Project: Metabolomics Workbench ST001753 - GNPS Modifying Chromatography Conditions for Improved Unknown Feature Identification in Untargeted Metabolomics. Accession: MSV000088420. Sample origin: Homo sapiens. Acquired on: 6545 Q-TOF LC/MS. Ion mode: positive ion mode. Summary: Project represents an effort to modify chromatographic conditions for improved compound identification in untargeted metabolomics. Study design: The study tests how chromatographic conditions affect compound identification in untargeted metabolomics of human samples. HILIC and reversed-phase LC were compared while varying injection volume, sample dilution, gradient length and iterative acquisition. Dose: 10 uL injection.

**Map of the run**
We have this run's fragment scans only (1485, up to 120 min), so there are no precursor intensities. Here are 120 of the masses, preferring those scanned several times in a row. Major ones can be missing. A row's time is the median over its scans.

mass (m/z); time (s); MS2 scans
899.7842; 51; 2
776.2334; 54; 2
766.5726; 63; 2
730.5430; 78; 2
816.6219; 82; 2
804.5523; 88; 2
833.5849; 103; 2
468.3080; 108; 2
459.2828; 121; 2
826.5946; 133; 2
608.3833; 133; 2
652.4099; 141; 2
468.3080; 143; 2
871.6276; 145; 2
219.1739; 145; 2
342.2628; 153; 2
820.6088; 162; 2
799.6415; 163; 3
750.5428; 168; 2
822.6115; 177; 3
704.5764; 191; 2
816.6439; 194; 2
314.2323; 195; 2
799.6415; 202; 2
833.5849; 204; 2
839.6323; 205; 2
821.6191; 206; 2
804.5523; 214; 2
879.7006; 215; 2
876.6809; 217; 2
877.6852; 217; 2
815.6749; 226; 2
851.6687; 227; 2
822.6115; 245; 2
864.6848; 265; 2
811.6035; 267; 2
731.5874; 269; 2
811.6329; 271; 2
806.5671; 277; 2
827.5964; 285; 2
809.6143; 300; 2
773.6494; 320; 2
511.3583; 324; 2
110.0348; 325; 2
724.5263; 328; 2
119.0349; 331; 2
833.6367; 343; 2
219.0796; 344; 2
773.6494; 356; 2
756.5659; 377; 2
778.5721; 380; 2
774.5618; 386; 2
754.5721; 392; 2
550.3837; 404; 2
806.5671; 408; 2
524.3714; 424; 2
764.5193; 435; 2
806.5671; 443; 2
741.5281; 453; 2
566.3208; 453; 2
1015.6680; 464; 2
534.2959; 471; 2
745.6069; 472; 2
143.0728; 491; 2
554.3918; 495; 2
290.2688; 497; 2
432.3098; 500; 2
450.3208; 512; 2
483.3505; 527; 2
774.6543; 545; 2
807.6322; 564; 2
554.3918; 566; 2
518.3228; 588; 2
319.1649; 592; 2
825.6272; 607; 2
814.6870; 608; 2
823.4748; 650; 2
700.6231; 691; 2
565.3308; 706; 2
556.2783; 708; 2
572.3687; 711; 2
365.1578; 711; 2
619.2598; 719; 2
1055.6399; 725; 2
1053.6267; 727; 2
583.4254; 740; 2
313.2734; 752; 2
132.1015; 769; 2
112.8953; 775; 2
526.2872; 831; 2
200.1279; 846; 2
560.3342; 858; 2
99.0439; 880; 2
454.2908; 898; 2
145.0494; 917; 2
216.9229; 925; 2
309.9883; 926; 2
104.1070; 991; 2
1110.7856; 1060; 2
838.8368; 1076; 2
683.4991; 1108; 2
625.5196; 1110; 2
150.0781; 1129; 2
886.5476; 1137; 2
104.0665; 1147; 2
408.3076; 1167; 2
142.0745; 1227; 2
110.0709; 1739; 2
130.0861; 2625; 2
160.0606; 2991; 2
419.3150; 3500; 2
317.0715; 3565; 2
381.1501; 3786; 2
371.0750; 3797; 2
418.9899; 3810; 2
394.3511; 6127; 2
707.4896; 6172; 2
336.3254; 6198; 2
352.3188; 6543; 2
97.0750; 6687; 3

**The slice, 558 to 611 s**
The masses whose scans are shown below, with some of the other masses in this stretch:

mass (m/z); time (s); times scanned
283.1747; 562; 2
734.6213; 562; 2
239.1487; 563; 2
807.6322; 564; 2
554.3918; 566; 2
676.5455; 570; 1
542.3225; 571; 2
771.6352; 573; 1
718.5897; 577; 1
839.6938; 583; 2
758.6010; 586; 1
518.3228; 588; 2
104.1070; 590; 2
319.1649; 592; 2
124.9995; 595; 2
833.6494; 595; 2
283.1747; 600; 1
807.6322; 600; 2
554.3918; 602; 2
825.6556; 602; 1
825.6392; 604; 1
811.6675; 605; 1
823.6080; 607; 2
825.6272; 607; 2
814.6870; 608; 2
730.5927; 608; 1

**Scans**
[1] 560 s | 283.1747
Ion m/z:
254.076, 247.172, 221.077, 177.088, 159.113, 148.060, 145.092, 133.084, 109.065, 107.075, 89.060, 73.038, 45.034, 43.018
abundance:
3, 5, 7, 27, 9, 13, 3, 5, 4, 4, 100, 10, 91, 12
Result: Tentative formulas, best first: C12H27O7+ 0.54. The first would be C12H26O7 as [M+H]+. If C12H27O7+: fragments: 89.060 C4H9O2+, 45.034 C2H5O+, 43.018 C2H3O+. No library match.

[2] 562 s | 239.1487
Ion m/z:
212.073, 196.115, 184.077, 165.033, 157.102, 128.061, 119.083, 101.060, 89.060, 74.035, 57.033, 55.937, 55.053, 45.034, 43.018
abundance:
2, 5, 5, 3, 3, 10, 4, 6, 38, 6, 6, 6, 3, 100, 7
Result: Likely formula C10H22O6 ([M+H]+, ion C10H23O6+).
Assigned peaks: m/z 101.060 C5H9O2+; m/z 89.060 C4H9O2+; m/z 57.033 C3H5O+; m/z 45.034 C2H5O+; m/z 43.018 C2H3O+

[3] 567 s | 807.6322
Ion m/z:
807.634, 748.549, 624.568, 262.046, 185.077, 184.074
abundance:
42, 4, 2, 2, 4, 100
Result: Tentative composition C45H89N2NaO6P+. A better scan would help confirm this.

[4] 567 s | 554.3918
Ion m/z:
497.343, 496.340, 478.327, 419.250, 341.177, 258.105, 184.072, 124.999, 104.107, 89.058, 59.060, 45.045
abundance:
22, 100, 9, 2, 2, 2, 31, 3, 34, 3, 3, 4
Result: Tentative composition C26H57N3O7P+.
Assigned peaks: m/z 496.340 C24H51NO7P+; m/z 478.327 C24H49NO6P+; m/z 104.107 C5H14NO+

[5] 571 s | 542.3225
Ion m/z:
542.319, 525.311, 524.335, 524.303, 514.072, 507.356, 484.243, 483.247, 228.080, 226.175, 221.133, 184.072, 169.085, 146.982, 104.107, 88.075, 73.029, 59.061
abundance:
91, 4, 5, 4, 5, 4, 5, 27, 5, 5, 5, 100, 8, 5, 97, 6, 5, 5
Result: Fragments with one fitting formula: 104.107 C5H14NO+, 88.075 C4H10NO+, 73.029 C3H5O2+. Commonly read as 104.107 (choline), though other structures fit. No formula scored well. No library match.

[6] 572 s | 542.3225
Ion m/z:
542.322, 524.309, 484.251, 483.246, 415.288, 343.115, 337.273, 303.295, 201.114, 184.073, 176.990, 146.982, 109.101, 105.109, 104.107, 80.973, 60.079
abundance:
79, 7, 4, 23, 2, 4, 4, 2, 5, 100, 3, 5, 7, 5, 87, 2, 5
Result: Probably LPC 20:5, C28H48NO7P, as [M+H]+.
Assigned peaks: m/z 542.322 C28H49NO7P+ (precursor); m/z 337.273 C21H37O3+; m/z 184.073 C5H15NO4P+; m/z 109.101 C8H13+; m/z 104.107 C5H14NO+

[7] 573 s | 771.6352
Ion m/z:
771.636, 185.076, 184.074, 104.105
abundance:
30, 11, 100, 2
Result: Level 3: SM 39:2;O2 | C44H87N2O6P | [M+H]+.
Assigned peaks: m/z 771.636 C44H88N2O6P+ (precursor); m/z 184.074 C5H15NO4P+

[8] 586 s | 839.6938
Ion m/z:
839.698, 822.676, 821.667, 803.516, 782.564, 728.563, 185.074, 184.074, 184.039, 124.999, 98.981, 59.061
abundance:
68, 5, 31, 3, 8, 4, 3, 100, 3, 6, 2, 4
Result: sphingomyelin; SM 44:3;O2; C49H95N2O6P; [M+H]+.
Assigned peaks: m/z 839.698 C49H96N2O6P+ (precursor); m/z 822.676 C49H93NO6P+; m/z 821.667 C49H92NO6P+•; m/z 184.074 C5H15NO4P+; m/z 124.999 C2H6O4P+

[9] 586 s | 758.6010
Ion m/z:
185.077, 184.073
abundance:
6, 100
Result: Likely formula C43H84NO7P ([M+H]+, ion C43H85NO7P+). Likely class: Glycerophospholipids.
Assigned peaks: m/z 184.073 C5H15NO4P+

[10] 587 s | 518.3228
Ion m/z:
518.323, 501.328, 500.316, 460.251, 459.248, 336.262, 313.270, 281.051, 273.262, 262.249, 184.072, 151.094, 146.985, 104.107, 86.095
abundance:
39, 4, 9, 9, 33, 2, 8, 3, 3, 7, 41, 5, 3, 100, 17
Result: Level 3: C24H50NO7P | [M+Na]+ | LPC 16:0 or isomer. (lysophosphatidylcholine).
Assigned peaks: m/z 518.323 C24H50NNaO7P+ (precursor); m/z 459.248 C21H41NaO7P+; m/z 146.985 C4H4O4P+; m/z 104.107 C5H14NO+

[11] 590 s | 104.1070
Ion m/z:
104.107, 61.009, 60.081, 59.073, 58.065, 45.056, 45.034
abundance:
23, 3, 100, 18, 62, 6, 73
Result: [M]+, C5H14NO, C[N+](C)(C)CCO, Choline [level 2].
Assigned peaks: m/z 104.107 C5H14NO+ (precursor); m/z 60.081 C3H10N+ protonated trimethylamine; m/z 58.065 C3H8N+ dimethyliminium; m/z 45.034 C2H5O+

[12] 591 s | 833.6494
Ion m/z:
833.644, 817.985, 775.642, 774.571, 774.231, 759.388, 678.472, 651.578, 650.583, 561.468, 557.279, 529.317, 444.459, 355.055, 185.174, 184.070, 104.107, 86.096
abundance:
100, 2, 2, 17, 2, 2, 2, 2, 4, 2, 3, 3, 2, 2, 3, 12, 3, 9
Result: Fragments with one fitting formula: 104.107 C5H14NO+, 86.096 C5H12N+. Commonly read as 104.107 (choline), 86.096 (leucine or isoleucine immonium), though other structures fit. No formula scored well. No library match.

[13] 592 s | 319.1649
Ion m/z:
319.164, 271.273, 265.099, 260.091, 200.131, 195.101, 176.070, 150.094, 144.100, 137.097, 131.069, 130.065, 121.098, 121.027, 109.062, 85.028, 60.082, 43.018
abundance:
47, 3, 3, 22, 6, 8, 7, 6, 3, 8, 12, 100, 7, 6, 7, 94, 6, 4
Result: Likely formula C17H22N2O4 ([M+H]+, ion C17H23N2O4+). Likely class: Indoles and derivatives.
Chance of each structure for C17H22N2O4 [M+H]+: C[N+](C)(C)CC(CC(=O)[O-])OC(=O)Cc1c[nH]c2ccccc12: 36%; none of these: 64%
Assigned peaks: m/z 319.164 C17H23N2O4+ (precursor); m/z 260.091 C14H14NO4+; m/z 195.101 C11H15O3+; m/z 176.070 C10H10NO2+; m/z 130.065 C9H8N+; m/z 85.028 C4H5O2+

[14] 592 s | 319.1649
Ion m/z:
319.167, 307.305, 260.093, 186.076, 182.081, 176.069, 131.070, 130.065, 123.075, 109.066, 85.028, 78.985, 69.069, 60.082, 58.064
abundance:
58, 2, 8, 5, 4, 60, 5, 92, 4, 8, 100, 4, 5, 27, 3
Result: Likely formula C17H22N2O4 ([M+H]+, ion C17H23N2O4+). Likely class: Indoles and derivatives.
Chance of each structure for C17H22N2O4 [M+H]+: C[N+](C)(C)CC(CC(=O)[O-])OC(=O)Cc1c[nH]c2ccccc12: 36%; none of these: 64%
Assigned peaks: m/z 319.167 C17H23N2O4+ (precursor); m/z 260.093 C14H14NO4+; m/z 186.076 C8H12NO4+; m/z 130.065 C9H8N+; m/z 85.028 C4H5O2+; m/z 69.069 C5H9+; m/z 60.082 C3H10N+

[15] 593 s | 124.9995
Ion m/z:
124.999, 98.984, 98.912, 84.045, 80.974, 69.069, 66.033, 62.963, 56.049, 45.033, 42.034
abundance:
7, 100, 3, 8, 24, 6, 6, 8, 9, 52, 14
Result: Likely formula C2H5O4P ([M+H]+, ion C2H6O4P+).
Chance of each structure: O=P1(O)OCCO1 as [M+H]+: 39%; 2-Hydroxyethyl phosphate, O=P(O)(O)OCCO as [M+H-H2O]+: 8%; none of these: 53%
Assigned peaks: m/z 124.999 C2H6O4P+ (precursor); m/z 98.984 H4O4P+; m/z 80.974 H2O3P+; m/z 45.033 C2H5O+

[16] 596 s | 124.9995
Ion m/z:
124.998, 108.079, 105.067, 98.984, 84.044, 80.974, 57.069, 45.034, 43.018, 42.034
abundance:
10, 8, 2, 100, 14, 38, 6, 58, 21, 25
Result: Likely formula C2H5O4P ([M+H]+, ion C2H6O4P+).
Chance of each structure: O=P1(O)OCCO1 as [M+H]+: 39%; 2-Hydroxyethyl phosphate, O=P(O)(O)OCCO as [M+H-H2O]+: 8%; none of these: 53%
Assigned peaks: m/z 98.984 H4O4P+; m/z 80.974 H2O3P+; m/z 45.034 C2H5O+; m/z 43.018 C2H3O+

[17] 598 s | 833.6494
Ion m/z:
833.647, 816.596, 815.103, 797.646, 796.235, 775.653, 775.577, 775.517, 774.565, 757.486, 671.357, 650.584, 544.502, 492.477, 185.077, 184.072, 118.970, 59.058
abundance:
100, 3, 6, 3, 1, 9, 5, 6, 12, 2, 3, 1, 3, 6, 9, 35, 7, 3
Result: Probably SM 44:6;O2, C49H89N2O6P, as [M+H]+.

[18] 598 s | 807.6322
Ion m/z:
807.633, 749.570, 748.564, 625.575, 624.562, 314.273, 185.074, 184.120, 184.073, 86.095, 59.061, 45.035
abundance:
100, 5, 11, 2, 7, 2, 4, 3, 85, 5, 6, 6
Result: Tentative composition C45H89N2NaO6P+. Another ion of the same compound would help confirm this.
Assigned peaks: m/z 807.633 C45H89N2NaO6P+ (precursor); m/z 748.564 C42H80NNaO6P+; m/z 86.095 C5H12N+; m/z 59.061 C2H7N2+

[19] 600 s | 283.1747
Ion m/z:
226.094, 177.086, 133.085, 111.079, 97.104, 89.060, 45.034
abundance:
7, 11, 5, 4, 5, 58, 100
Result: [M+H]+ of C12H26O7; best candidate, uncertain: Hexaethylene glycol, OCCOCCOCCOCCOCCOCCO. The call may need more than this one scan.
Chance of each structure for C12H26O7 [M+H]+: Hexaethylene glycol, OCCOCCOCCOCCOCCOCCO: 58%; none of these: 42%
Assigned peaks: m/z 133.085 C6H13O3+; m/z 89.060 C4H9O2+; m/z 45.034 C2H5O+

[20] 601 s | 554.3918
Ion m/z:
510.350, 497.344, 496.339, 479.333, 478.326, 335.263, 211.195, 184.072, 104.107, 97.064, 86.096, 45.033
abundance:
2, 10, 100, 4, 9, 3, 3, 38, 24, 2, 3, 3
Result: Tentative composition C26H57N3O7P+.
Assigned peaks: m/z 496.339 C24H51NO7P+; m/z 104.107 C5H14NO+

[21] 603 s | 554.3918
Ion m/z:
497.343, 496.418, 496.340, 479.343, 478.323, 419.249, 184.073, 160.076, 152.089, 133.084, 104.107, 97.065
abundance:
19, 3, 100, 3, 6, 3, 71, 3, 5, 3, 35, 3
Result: Likely formula C26H53N2O7P ([M+NH4]+, ion C26H57N3O7P+).
Assigned peaks: m/z 496.340 C24H51NO7P+; m/z 184.073 C5H15NO4P+; m/z 104.107 C5H14NO+

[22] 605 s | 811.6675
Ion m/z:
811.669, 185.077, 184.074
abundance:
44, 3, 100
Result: [M+H]+ of SM 42:3;O2, C47H91N2O6P.
Assigned peaks: m/z 811.669 C47H92N2O6P+ (precursor); m/z 184.074 C5H15NO4P+

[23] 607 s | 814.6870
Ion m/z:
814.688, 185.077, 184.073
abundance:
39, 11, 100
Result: Probably SM 42:2;O2, C47H93N2O6P, as [M+H]+. The selected precursor is its M+1 isotope peak.

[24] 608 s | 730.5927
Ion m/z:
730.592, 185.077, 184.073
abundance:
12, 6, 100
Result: Probably SM 36:2;O2, C41H81N2O6P, as [M+H]+. The selected precursor is its M+1 isotope peak.

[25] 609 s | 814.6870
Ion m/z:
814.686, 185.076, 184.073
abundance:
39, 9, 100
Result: Probably SM 42:2;O2, C47H93N2O6P, as [M+H]+. The selected precursor is its M+1 isotope peak.

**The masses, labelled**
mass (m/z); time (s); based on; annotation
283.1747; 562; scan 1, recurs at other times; no label (perhaps background, or a peak's tail)
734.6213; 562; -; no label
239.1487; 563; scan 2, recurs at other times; probably C10H22O6 [M+H]+ (perhaps background, or a peak's tail)
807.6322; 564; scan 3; tentatively C45H89N2NaO6P+
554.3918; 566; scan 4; tentatively C26H57N3O7P+
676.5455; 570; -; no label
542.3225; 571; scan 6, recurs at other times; likely LPC 20:5, C28H48NO7P [M+H]+ (perhaps background, or a peak's tail)
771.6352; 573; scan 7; SM 39:2;O2, C44H87N2O6P [M+H]+
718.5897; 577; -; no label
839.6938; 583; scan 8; SM 44:3;O2, C49H95N2O6P [M+H]+
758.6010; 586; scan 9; probably C43H84NO7P [M+H]+
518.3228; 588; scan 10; tentatively LPC 16:0 or an isomer, C24H50NO7P [M+Na]+
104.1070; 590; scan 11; putatively Choline, C5H14NO [M]+
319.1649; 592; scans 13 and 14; probably C17H22N2O4 [M+H]+
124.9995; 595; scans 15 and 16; probably C2H5O4P [M+H]+
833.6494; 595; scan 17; likely SM 44:6;O2, C49H89N2O6P [M+H]+
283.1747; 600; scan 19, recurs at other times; tentatively Hexaethylene glycol, C12H26O7 [M+H]+, usually a lab contaminant (perhaps background, or a peak's tail)
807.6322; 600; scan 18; tentatively C45H89N2NaO6P+
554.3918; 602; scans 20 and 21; probably C26H53N2O7P [M+NH4]+
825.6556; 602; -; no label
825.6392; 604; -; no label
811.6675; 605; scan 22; SM 42:3;O2, C47H91N2O6P [M+H]+
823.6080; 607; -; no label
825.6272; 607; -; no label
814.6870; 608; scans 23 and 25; perhaps an isotope peak of C47H94N2O6P+
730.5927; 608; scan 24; perhaps an isotope peak of C41H82N2O6P+